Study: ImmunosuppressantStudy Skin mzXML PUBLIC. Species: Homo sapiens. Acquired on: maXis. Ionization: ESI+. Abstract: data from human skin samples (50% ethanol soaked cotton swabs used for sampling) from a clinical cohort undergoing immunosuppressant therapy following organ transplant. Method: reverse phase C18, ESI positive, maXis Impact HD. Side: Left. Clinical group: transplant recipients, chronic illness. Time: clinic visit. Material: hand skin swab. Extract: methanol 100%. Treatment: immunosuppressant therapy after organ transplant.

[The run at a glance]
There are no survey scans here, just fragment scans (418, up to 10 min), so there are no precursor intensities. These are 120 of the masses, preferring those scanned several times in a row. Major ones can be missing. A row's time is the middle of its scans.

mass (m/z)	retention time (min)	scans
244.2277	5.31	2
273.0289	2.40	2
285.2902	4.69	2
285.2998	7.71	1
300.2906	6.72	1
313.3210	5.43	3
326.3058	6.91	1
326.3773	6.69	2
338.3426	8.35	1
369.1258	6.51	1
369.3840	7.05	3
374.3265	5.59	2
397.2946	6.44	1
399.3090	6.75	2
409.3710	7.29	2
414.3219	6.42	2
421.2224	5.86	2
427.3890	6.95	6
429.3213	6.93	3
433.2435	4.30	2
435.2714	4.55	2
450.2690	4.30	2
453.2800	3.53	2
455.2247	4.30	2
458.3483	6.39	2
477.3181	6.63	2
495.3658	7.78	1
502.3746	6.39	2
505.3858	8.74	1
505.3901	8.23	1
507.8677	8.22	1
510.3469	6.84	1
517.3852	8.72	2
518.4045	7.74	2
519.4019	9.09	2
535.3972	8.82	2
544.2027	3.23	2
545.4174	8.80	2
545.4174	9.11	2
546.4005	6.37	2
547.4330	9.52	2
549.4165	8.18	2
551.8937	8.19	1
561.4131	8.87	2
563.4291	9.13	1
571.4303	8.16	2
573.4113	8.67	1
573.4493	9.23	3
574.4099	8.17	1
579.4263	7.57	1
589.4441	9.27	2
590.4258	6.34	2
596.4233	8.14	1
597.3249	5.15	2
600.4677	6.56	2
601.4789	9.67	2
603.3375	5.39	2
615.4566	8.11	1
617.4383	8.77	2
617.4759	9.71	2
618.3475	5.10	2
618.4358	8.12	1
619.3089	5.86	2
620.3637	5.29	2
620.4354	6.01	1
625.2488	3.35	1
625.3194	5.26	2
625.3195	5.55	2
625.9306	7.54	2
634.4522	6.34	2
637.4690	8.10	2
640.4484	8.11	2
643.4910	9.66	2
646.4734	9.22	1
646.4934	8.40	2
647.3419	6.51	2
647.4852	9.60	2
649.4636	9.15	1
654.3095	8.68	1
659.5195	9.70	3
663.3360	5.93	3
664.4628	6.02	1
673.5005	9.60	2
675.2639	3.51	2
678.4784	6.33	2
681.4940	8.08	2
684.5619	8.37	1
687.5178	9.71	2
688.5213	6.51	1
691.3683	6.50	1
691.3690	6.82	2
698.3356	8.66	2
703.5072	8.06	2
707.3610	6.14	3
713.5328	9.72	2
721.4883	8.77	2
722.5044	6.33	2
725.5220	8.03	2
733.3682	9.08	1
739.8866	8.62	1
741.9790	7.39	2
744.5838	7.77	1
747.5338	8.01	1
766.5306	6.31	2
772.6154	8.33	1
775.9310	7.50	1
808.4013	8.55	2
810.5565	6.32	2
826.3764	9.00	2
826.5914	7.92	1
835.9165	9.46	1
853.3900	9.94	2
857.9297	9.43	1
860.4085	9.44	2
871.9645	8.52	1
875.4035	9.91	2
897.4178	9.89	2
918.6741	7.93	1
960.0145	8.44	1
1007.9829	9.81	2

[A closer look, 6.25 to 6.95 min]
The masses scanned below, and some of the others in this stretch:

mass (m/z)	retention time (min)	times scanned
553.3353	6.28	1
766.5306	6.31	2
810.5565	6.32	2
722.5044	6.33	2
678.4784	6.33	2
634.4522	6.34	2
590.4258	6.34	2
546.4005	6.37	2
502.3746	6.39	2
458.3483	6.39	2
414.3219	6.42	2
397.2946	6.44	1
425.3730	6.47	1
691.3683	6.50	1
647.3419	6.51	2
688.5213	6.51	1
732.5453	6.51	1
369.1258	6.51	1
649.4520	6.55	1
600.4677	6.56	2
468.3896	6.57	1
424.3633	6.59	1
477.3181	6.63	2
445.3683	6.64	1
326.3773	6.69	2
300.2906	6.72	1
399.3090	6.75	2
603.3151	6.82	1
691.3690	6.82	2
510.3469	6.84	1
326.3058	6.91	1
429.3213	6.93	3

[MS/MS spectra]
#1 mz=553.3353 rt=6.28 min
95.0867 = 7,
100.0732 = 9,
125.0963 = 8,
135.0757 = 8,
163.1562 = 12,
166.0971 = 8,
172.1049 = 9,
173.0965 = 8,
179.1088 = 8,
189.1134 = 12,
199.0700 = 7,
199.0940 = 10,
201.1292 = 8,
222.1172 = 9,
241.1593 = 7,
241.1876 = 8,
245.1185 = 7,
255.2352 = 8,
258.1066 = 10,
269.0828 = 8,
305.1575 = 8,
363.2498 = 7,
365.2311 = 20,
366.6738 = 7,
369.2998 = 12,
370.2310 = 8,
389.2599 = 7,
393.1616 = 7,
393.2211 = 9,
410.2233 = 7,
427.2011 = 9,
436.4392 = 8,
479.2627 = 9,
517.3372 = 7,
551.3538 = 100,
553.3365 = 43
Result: Composition C28H50NaO9+; not identified further. This ion alone may not settle the call. Some main peaks are unassigned, so the spectrum may be mixed.

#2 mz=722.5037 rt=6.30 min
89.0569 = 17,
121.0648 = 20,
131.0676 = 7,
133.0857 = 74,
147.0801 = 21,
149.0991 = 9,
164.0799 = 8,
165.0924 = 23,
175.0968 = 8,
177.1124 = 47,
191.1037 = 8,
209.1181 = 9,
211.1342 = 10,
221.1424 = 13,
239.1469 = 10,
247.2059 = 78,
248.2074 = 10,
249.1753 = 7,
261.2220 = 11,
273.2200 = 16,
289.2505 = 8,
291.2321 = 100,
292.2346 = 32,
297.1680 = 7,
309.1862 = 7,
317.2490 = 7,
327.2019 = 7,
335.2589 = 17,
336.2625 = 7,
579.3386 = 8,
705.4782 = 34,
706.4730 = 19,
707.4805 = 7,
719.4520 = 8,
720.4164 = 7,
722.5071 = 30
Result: [M+NH4]+ of C37H68O12; a weak lead is CCCCCCCCCc1ccc(OCCOCCOCCOCCOCCOCCOCCOCCOCCOCCOCCO)cc1 or something close to it. (p = 0.52).
Ranked candidates for C37H68O12 [M+NH4]+: CCCCCCCCCc1ccc(OCCOCCOCCOCCOCCOCCOCCOCCOCCOCCOCCO)cc1 (27%) | CCCCCCC(C)(C)c1ccc(OCCOCCOCCOCCOCCOCCOCCOCCOCCOCCOCCO)cc1 (14%) | CCC(C)CCC(CC)c1ccc(OCCOCCOCCOCCOCCOCCOCCOCCOCCOCCOCCO)cc1 (3%) | not listed (56%)
Fragment ions: 121.0648 = C8H9O+ | 147.0801 = C10H11O+ | 175.0968 = C8H15O4+ | 209.1181 = C12H17O3+ | 211.1342 = C12H19O3+ | 221.1424 = C13H19NO2+• | 247.2059 = C17H27O+ | 261.2220 = C18H29O+ | 273.2200 = C19H29O+ | 291.2321 = C19H31O2+ | 297.1680 = C16H25O5+ | 309.1862 = C21H25O2+ | 317.2490 = C21H33O2+ | 327.2019 = C14H31O8+ | 335.2589 = C21H35O3+ | 579.3386 = C28H51O12+ | 705.4782 = C37H69O12+ (loss of NH3) | 706.4730 = C36H68NO12+ (loss of CH4) | 722.5071 = C37H72NO12+ (precursor)

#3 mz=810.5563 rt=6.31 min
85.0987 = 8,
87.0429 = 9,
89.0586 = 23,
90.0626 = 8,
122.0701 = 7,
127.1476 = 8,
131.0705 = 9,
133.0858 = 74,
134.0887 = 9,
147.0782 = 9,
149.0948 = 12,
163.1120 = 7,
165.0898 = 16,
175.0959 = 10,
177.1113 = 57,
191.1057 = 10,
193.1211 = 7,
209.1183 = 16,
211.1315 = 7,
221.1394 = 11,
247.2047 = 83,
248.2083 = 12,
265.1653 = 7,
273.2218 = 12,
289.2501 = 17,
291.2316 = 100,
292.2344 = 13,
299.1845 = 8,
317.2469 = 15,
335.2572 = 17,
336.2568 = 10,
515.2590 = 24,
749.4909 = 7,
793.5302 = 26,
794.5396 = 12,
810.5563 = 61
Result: Composition C41H80NO14+; not identified further. (p = 0.95). Likely class: Phenol ethers.
Fragment ions: 127.1476 = C9H19+ | 131.0705 = C6H11O3+ | 163.1120 = C11H15O+ | 175.0959 = C8H15O4+ | 191.1057 = C12H15O2+ | 209.1183 = C12H17O3+ | 221.1394 = C10H21O5+ | 247.2047 = C17H27O+ | 265.1653 = C12H25O6+ | 273.2218 = C19H29O+ | 291.2316 = C19H31O2+ | 299.1845 = C16H27O5+ | 317.2469 = C21H33O2+ | 335.2572 = C21H35O3+ | 793.5302 = C41H77O14+ (loss of NH3) | 810.5563 = C41H80NO14+ (precursor)

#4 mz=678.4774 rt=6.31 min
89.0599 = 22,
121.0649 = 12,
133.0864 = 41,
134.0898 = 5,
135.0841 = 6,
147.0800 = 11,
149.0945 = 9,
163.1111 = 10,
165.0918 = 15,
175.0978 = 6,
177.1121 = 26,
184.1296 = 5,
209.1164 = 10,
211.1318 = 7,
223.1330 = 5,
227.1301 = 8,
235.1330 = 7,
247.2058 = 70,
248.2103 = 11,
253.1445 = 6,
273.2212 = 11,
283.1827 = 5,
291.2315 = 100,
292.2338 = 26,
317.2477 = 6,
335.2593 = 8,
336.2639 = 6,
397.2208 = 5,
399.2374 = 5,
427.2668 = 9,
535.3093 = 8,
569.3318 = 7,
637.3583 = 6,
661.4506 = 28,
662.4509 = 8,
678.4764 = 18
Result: [M+NH4]+ of C35H64O11; a weak lead is CCCCCCCCCc1ccc(OCCOCCOCCOCCOCCOCCOCCOCCOCCOCCO)cc1 or something close to it. (p = 0.50).
Ranked candidates for C35H64O11 [M+NH4]+: CCCCCCCCCc1ccc(OCCOCCOCCOCCOCCOCCOCCOCCOCCOCCO)cc1 (27%) | CCCCCCC(C)(C)c1ccc(OCCOCCOCCOCCOCCOCCOCCOCCOCCOCCO)cc1 (16%) | CC(C)CC(C)CC(C)c1ccc(OCCOCCOCCOCCOCCOCCOCCOCCOCCOCCO)cc1 (4%) | not listed (53%)
Fragment ions: 89.0599 = C4H9O2+ | 121.0649 = C8H9O+ | 147.0800 = C10H11O+ | 163.1111 = C11H15O+ | 165.0918 = C10H13O2+ | 209.1164 = C12H17O3+ | 211.1318 = C12H19O3+ | 223.1330 = C13H19O3+ | 235.1330 = C14H19O3+ | 247.2058 = C17H27O+ | 253.1445 = C14H21O4+ | 273.2212 = C19H29O+ | 291.2315 = C19H31O2+ | 317.2477 = C21H33O2+ | 335.2593 = C21H35O3+ | 535.3093 = C26H47O11+ | 661.4506 = C35H65O11+ (loss of NH3) | 662.4509 = C34H64NO11+ (loss of CH4) | 678.4764 = C35H68NO11+ (precursor)

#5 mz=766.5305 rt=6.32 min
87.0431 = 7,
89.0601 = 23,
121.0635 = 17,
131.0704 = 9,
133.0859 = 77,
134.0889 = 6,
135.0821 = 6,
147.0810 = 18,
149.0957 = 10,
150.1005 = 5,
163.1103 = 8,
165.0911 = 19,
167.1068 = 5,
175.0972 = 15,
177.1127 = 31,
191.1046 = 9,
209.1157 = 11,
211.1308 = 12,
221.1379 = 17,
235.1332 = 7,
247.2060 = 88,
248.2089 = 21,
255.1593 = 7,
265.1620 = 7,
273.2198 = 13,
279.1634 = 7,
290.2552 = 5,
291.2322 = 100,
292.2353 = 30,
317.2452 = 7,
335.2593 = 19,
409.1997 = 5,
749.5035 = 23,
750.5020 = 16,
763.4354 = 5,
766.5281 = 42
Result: Tentative composition C39H76NO13+. (p = 0.59).
Ranked candidates for C39H72O13 [M+NH4]+: CCCCCCCCCc1ccc(OCCOCCOCCOCCOCCOCCOCCOCCOCCOCCOCCOCCO)cc1 (48%) | not listed (52%)
Fragment ions: 87.0431 = C4H7O2+ | 89.0601 = C4H9O2+ | 131.0704 = C6H11O3+ | 147.0810 = C10H11O+ | 149.0957 = C10H13O+ | 165.0911 = C10H13O2+ | 167.1068 = C10H15O2+ | 175.0972 = C8H15O4+ | 221.1379 = C10H21O5+ | 235.1332 = C14H19O3+ | 247.2060 = C17H27O+ | 255.1593 = C14H23O4+ | 273.2198 = C19H29O+ | 291.2322 = C19H31O2+ | 335.2593 = C21H35O3+ | 409.1997 = C25H29O5+ | 749.5035 = C39H73O13+ (loss of NH3) | 750.5020 = C38H72NO13+ (loss of CH4) | 766.5281 = C39H76NO13+ (precursor)

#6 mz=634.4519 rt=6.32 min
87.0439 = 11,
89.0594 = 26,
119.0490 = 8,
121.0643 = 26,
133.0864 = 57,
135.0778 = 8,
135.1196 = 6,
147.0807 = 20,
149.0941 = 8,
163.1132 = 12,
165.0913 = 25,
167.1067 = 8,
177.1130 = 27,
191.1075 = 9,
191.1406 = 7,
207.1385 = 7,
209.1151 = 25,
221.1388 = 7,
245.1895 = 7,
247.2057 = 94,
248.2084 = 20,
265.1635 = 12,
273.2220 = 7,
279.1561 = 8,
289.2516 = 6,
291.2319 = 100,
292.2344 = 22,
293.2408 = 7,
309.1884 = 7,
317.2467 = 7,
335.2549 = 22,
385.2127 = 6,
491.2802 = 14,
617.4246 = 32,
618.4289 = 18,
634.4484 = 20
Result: Level 3: C33H60O10 | [M+NH4]+ | Nonoxynol-9 or isomer | CCCCCCCCCc1ccc(OCCOCCOCCOCCOCCOCCOCCOCCOCCO)cc1. Belongs to Benzenoids / Phenol ethers.
Fragment ions: 87.0439 = C4H7O2+ | 89.0594 = C4H9O2+ | 119.0490 = C8H7O+ | 121.0643 = C8H9O+ | 147.0807 = C10H11O+ | 165.0913 = C10H13O2+ | 191.1075 = C12H15O2+ | 221.1388 = C10H21O5+ | 247.2057 = C17H27O+ | 273.2220 = C19H29O+ | 291.2319 = C19H31O2+ | 617.4246 = C33H61O10+ (loss of NH3) | 634.4484 = C33H64NO10+ (precursor)

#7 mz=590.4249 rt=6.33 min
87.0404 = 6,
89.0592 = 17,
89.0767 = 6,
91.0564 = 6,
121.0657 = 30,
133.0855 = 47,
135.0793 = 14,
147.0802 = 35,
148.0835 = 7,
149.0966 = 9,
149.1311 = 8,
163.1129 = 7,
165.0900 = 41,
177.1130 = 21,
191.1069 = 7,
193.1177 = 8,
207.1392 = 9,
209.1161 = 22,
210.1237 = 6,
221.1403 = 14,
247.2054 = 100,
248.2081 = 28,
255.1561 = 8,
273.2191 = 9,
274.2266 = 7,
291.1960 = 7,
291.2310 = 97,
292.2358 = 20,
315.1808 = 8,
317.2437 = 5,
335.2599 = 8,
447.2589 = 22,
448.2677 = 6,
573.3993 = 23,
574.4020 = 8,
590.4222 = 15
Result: [M+NH4]+ of C31H56O9; a weak lead is CCCCCCCCCc1ccc(OCCOCCOCCOCCOCCOCCOCCOCCO)cc1 or something close to it. (p = 0.52). Likely class: Benzene and substituted derivatives.
Ranked candidates for C31H56O9 [M+NH4]+: CCCCCCC(C)(C)c1ccc(OCCOCCOCCOCCOCCOCCOCCOCCO)cc1 (19%) | CCCCCCCCCc1ccc(OCCOCCOCCOCCOCCOCCOCCOCCO)cc1 (19%) | not listed (62%)
Fragment ions: 121.0657 = C8H9O+ | 147.0802 = C10H11O+ | 149.0966 = C10H13O+ | 165.0900 = C10H13O2+ | 191.1069 = C12H15O2+ | 207.1392 = C13H19O2+ | 209.1161 = C12H17O3+ | 247.2054 = C17H27O+ | 291.1960 = C18H27O3+ | 291.2310 = C19H31O2+ | 315.1808 = C16H27O6+ | 447.2589 = C22H39O9+ | 573.3993 = C31H57O9+ (loss of NH3) | 590.4222 = C31H60NO9+ (precursor)

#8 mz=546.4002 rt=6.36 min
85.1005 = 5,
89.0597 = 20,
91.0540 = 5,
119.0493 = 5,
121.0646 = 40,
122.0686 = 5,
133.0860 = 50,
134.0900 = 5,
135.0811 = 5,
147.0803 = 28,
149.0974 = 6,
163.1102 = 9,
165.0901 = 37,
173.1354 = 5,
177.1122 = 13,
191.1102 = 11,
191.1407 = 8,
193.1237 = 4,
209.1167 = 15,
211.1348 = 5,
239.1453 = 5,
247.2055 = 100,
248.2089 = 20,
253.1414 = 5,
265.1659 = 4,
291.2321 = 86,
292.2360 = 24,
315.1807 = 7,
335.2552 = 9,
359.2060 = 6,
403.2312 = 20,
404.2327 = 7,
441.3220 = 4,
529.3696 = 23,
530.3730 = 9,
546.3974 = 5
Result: [M+NH4]+ of C29H52O8; a weak lead is CCCCCCCCCc1ccc(OCCOCCOCCOCCOCCOCCOCCO)cc1 or something close to it. (p = 0.52). Likely class: Benzene and substituted derivatives.
Ranked candidates for C29H52O8 [M+NH4]+: CCCCCCCCCc1ccc(OCCOCCOCCOCCOCCOCCOCCO)cc1 (22%) | CCCCCCC(C)(C)c1ccc(OCCOCCOCCOCCOCCOCCOCCO)cc1 (18%) | not listed (60%)
Fragment ions: 85.1005 = C6H13+ | 91.0540 = C7H7+ | 119.0493 = C8H7O+ | 121.0646 = C8H9O+ | 135.0811 = C9H11O+ | 147.0803 = C10H11O+ | 165.0901 = C10H13O2+ | 209.1167 = C12H17O3+ | 247.2055 = C17H27O+ | 265.1659 = C12H25O6+ | 291.2321 = C19H31O2+ | 315.1807 = C16H27O6+ | 359.2060 = C18H31O7+ | 403.2312 = C20H35O8+ | 441.3220 = C25H45O6+ | 546.3974 = C29H56NO8+ (precursor)

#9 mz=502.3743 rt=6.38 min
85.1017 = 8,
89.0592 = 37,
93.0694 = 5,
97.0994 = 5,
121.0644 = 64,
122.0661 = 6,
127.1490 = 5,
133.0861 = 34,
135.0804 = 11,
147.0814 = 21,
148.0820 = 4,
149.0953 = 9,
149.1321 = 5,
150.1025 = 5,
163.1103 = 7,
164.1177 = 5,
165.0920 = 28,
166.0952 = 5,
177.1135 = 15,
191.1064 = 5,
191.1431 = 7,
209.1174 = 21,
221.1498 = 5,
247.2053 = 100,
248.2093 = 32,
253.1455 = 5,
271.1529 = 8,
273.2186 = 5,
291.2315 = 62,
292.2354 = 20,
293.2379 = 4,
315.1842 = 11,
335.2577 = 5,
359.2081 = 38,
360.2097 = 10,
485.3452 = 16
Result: [M+NH4]+ of C27H48O7; a weak lead is CCCCCCCCCc1ccc(OCCOCCOCCOCCOCCOCCO)cc1 or something close to it. (p = 0.51). Likely class: Benzene and substituted derivatives.
Ranked candidates for C27H48O7 [M+NH4]+: CCCCCCCCCc1ccc(OCCOCCOCCOCCOCCOCCO)cc1 (37%) | CCCCCCC(C)(C)c1ccc(OCCOCCOCCOCCOCCOCCO)cc1 (29%) | CCC(C)CCC(CC)c1ccc(OCCOCCOCCOCCOCCOCCO)cc1 (4%) | not listed (30%)
Fragment ions: 85.1017 = C6H13+ | 93.0694 = C7H9+ | 121.0644 = C8H9O+ | 127.1490 = C9H19+ | 135.0804 = C9H11O+ | 147.0814 = C10H11O+ | 149.0953 = C10H13O+ | 149.1321 = C11H17+ | 165.0920 = C10H13O2+ | 191.1064 = C12H15O2+ | 191.1431 = C13H19O+ | 209.1174 = C12H17O3+ | 247.2053 = C17H27O+ | 271.1529 = C14H23O5+ | 359.2081 = C18H31O7+ | 485.3452 = C27H49O7+ (loss of NH3)

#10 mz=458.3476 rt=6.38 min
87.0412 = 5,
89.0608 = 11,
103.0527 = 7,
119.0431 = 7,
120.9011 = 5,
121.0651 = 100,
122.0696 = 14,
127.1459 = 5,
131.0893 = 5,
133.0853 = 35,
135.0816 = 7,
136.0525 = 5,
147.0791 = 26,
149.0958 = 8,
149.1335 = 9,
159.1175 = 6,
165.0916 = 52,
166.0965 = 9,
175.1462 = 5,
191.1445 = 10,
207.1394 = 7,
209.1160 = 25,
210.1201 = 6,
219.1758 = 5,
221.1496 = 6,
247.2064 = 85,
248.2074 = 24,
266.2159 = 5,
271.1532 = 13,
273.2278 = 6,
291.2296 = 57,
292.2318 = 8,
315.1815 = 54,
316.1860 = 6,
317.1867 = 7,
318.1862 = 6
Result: [M+NH4]+ of C25H44O6; a weak lead is CCCCCCC(C)(C)c1ccc(OCCOCCOCCOCCOCCO)cc1 or something close to it. (p = 0.52). Likely class: Benzene and substituted derivatives.
Ranked candidates for C25H44O6 [M+NH4]+: CCCCCCC(C)(C)c1ccc(OCCOCCOCCOCCOCCO)cc1 (43%) | CCCCCCCCCc1ccc(OCCOCCOCCOCCOCCO)cc1 (11%) | CCCCCC(C)(CC)c1ccc(OCCOCCOCCOCCOCCO)cc1 (4%) | CCC(C)CCC(CC)c1ccc(OCCOCCOCCOCCOCCO)cc1 (4%) | not listed (38%)
Fragment ions: 121.0651 = C8H9O+ | 135.0816 = C9H11O+ | 149.0958 = C10H13O+ | 149.1335 = C11H17+ | 159.1175 = C12H15+ | 165.0916 = C10H13O2+ | 207.1394 = C13H19O2+ | 209.1160 = C12H17O3+ | 219.1758 = C15H23O+ | 247.2064 = C17H27O+ | 271.1532 = C14H23O5+ | 315.1815 = C16H27O6+

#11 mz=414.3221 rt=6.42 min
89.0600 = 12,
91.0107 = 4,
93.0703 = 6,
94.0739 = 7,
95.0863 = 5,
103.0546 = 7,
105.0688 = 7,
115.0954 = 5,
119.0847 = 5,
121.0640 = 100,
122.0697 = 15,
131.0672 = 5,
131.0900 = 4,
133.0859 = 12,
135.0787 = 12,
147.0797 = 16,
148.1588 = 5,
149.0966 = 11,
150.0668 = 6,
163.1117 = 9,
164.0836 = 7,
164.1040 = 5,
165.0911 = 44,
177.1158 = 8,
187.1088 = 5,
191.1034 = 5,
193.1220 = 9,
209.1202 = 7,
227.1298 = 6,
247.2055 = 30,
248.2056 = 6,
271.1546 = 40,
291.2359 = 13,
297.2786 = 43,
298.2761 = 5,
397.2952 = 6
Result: Tentative composition C23H44NO5+. This scan alone may not settle the call. (p = 0.90).
Fragment ions: 93.0703 = C7H9+ | 95.0863 = C7H11+ | 103.0546 = C8H7+ | 119.0847 = C9H11+ | 121.0640 = C8H9O+ | 147.0797 = C10H11O+ | 149.0966 = C10H13O+ | 163.1117 = C11H15O+ | 165.0911 = C10H13O2+ | 193.1220 = C12H17O2+ | 271.1546 = C14H23O5+ | 297.2786 = C19H37O2+ | 298.2761 = C18H36NO2+ | 397.2952 = C23H41O5+ (loss of NH3)

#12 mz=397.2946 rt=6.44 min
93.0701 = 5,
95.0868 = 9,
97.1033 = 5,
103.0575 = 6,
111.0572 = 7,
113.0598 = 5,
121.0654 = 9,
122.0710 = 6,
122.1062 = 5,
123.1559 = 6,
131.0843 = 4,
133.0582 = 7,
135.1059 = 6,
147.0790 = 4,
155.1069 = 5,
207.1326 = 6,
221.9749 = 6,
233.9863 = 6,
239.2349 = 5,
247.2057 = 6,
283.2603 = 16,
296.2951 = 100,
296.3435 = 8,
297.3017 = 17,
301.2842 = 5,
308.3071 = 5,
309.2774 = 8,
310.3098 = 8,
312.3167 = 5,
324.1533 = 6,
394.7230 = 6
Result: Tentative composition C23H41O5+. This ion alone may not settle the call. Some main peaks are unassigned, so the spectrum may be mixed.

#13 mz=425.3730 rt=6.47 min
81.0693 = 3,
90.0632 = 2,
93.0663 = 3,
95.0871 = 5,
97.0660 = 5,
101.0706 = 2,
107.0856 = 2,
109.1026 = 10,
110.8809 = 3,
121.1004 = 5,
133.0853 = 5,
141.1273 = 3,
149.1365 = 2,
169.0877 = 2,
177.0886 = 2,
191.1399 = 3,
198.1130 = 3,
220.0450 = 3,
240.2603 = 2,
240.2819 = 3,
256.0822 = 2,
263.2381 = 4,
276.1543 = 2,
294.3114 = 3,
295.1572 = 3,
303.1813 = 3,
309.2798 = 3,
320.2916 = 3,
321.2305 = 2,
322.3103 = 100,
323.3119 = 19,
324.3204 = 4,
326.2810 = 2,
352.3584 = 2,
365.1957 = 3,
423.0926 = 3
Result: [M+H]+ of C25H48N2O3; a weak lead is CCCCCCCCC=CCCCCCCCC(=O)NCCC[N+](C)(C)CC(=O)[O-] or something close to it. (p = 0.57).
Fragment ions: 121.1004 = C9H13+ | 322.3103 = C21H40NO+

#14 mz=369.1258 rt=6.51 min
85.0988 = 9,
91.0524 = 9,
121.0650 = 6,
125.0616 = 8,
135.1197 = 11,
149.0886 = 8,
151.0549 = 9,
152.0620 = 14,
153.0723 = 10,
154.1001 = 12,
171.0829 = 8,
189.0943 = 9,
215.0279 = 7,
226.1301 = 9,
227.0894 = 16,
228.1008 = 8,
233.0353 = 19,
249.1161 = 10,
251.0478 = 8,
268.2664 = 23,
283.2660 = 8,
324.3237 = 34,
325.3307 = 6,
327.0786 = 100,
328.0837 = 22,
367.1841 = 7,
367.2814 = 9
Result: Ion C21H22O4P+, likely [M+H]+ of C21H21O4P; structure open. (p = 0.95).
Fragment ions: 121.0650 = C8H9O+ | 151.0549 = C12H7+ | 152.0620 = C12H8+• | 233.0353 = C12H10O3P+ | 327.0786 = C18H16O4P+ (loss of C3H6)

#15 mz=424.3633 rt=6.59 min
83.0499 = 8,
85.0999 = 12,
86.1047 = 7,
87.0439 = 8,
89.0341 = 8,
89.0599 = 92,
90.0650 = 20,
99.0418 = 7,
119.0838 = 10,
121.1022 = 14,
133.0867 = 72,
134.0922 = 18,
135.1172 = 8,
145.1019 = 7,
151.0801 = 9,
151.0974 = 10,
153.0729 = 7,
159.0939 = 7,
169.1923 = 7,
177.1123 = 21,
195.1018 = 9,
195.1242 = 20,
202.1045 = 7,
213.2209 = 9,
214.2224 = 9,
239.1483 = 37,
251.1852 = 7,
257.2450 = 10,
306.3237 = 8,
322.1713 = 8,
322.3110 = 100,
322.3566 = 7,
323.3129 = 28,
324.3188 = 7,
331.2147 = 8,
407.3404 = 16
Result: Composition C22H50NO6+; not identified further. (p = 1.00). Likely class: Organooxygen compounds.
Fragment ions: 83.0499 = C5H7O+ | 87.0439 = C4H7O2+ | 121.1022 = C9H13+ | 135.1172 = C10H15+ | 145.1019 = C11H13+ | 151.0974 = C6H15O4+ | 213.2209 = C14H29O+ | 239.1483 = C10H23O6+ | 251.1852 = C12H27O5+ | 322.3110 = C21H40NO+

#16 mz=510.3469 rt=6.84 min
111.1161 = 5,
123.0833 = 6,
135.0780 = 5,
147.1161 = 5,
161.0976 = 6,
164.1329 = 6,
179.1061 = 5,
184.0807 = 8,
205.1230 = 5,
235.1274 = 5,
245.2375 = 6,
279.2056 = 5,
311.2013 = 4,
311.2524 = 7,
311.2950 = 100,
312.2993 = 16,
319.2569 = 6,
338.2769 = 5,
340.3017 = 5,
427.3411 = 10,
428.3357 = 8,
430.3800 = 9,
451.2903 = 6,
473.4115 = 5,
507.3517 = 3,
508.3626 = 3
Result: Fragments with one fitting formula: 147.1161 C11H15+, 111.1161 C8H15+. No formula scored well. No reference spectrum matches.

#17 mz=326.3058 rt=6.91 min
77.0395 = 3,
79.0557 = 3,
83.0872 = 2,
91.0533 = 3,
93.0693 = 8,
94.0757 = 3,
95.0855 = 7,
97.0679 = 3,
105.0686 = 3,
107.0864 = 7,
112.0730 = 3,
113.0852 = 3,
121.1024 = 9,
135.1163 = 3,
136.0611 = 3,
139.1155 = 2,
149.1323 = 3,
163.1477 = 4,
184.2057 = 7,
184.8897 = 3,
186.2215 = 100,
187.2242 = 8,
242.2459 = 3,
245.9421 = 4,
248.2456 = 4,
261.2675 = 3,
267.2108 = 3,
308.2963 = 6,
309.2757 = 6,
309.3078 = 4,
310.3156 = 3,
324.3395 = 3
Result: Composition C20H40NO2+; not identified further. (p = 0.99).
Fragment ions: 93.0693 = C7H9+ | 95.0855 = C7H11+ | 107.0864 = C8H11+ | 163.1477 = C12H19+ | 184.2057 = C12H26N+ | 186.2215 = C12H28N+ | 308.2963 = C20H38NO+ (loss of H2O)

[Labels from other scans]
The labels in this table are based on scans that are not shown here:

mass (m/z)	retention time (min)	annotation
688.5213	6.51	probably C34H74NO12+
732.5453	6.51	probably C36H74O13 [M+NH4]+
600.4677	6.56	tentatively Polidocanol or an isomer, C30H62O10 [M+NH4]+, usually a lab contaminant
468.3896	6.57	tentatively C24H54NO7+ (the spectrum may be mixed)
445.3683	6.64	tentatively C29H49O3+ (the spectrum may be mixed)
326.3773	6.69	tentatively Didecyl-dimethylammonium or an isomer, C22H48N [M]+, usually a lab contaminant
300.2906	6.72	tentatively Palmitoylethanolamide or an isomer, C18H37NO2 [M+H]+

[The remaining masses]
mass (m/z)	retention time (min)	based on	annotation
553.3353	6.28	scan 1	probably C28H50NaO9+ (the spectrum may be mixed)
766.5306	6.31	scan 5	tentatively C39H76NO13+, in a PEG-type series, so probably a contaminant
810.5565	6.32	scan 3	C41H80NO14+, in a PEG-type series, so probably a contaminant
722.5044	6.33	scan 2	tentatively CCCCCCCCCc1ccc(OCCOCCOCCOCCOCCOCCOCCOCCOCCOCCOCCO)cc1 or an isomer, C37H68O12 [M+NH4]+, usually a lab contaminant
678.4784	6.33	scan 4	tentatively CCCCCCCCCc1ccc(OCCOCCOCCOCCOCCOCCOCCOCCOCCOCCO)cc1 or an isomer, C35H64O11 [M+NH4]+, usually a lab contaminant
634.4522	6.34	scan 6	tentatively Nonoxynol-9 or an isomer, C33H60O10 [M+NH4]+, usually a lab contaminant
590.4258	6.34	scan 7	tentatively CCCCCCCCCc1ccc(OCCOCCOCCOCCOCCOCCOCCOCCO)cc1 or an isomer, C31H56O9 [M+NH4]+, usually a lab contaminant
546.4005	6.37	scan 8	tentatively CCCCCCCCCc1ccc(OCCOCCOCCOCCOCCOCCOCCO)cc1 or an isomer, C29H52O8 [M+NH4]+, usually a lab contaminant
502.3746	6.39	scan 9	tentatively CCCCCCCCCc1ccc(OCCOCCOCCOCCOCCOCCO)cc1 or an isomer, C27H48O7 [M+NH4]+, usually a lab contaminant
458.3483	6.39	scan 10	tentatively CCCCCCC(C)(C)c1ccc(OCCOCCOCCOCCOCCO)cc1 or an isomer, C25H44O6 [M+NH4]+, usually a lab contaminant
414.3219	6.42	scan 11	tentatively C23H44NO5+, in a PEG-type series, so probably a contaminant
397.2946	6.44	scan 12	tentatively C23H41O5+ (the spectrum may be mixed)
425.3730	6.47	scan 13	tentatively CCCCCCCCC=CCCCCCCCC(=O)NCCC[N+](C)(C)CC(=O)[O-] or an isomer, C25H48N2O3 [M+H]+, usually a lab contaminant
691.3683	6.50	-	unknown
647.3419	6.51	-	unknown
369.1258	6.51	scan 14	probably C21H21O4P [M+H]+
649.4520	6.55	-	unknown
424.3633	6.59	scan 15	C22H50NO6+
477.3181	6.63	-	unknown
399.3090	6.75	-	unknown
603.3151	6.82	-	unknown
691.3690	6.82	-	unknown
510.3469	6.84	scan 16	unknown
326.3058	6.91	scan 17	C20H40NO2+
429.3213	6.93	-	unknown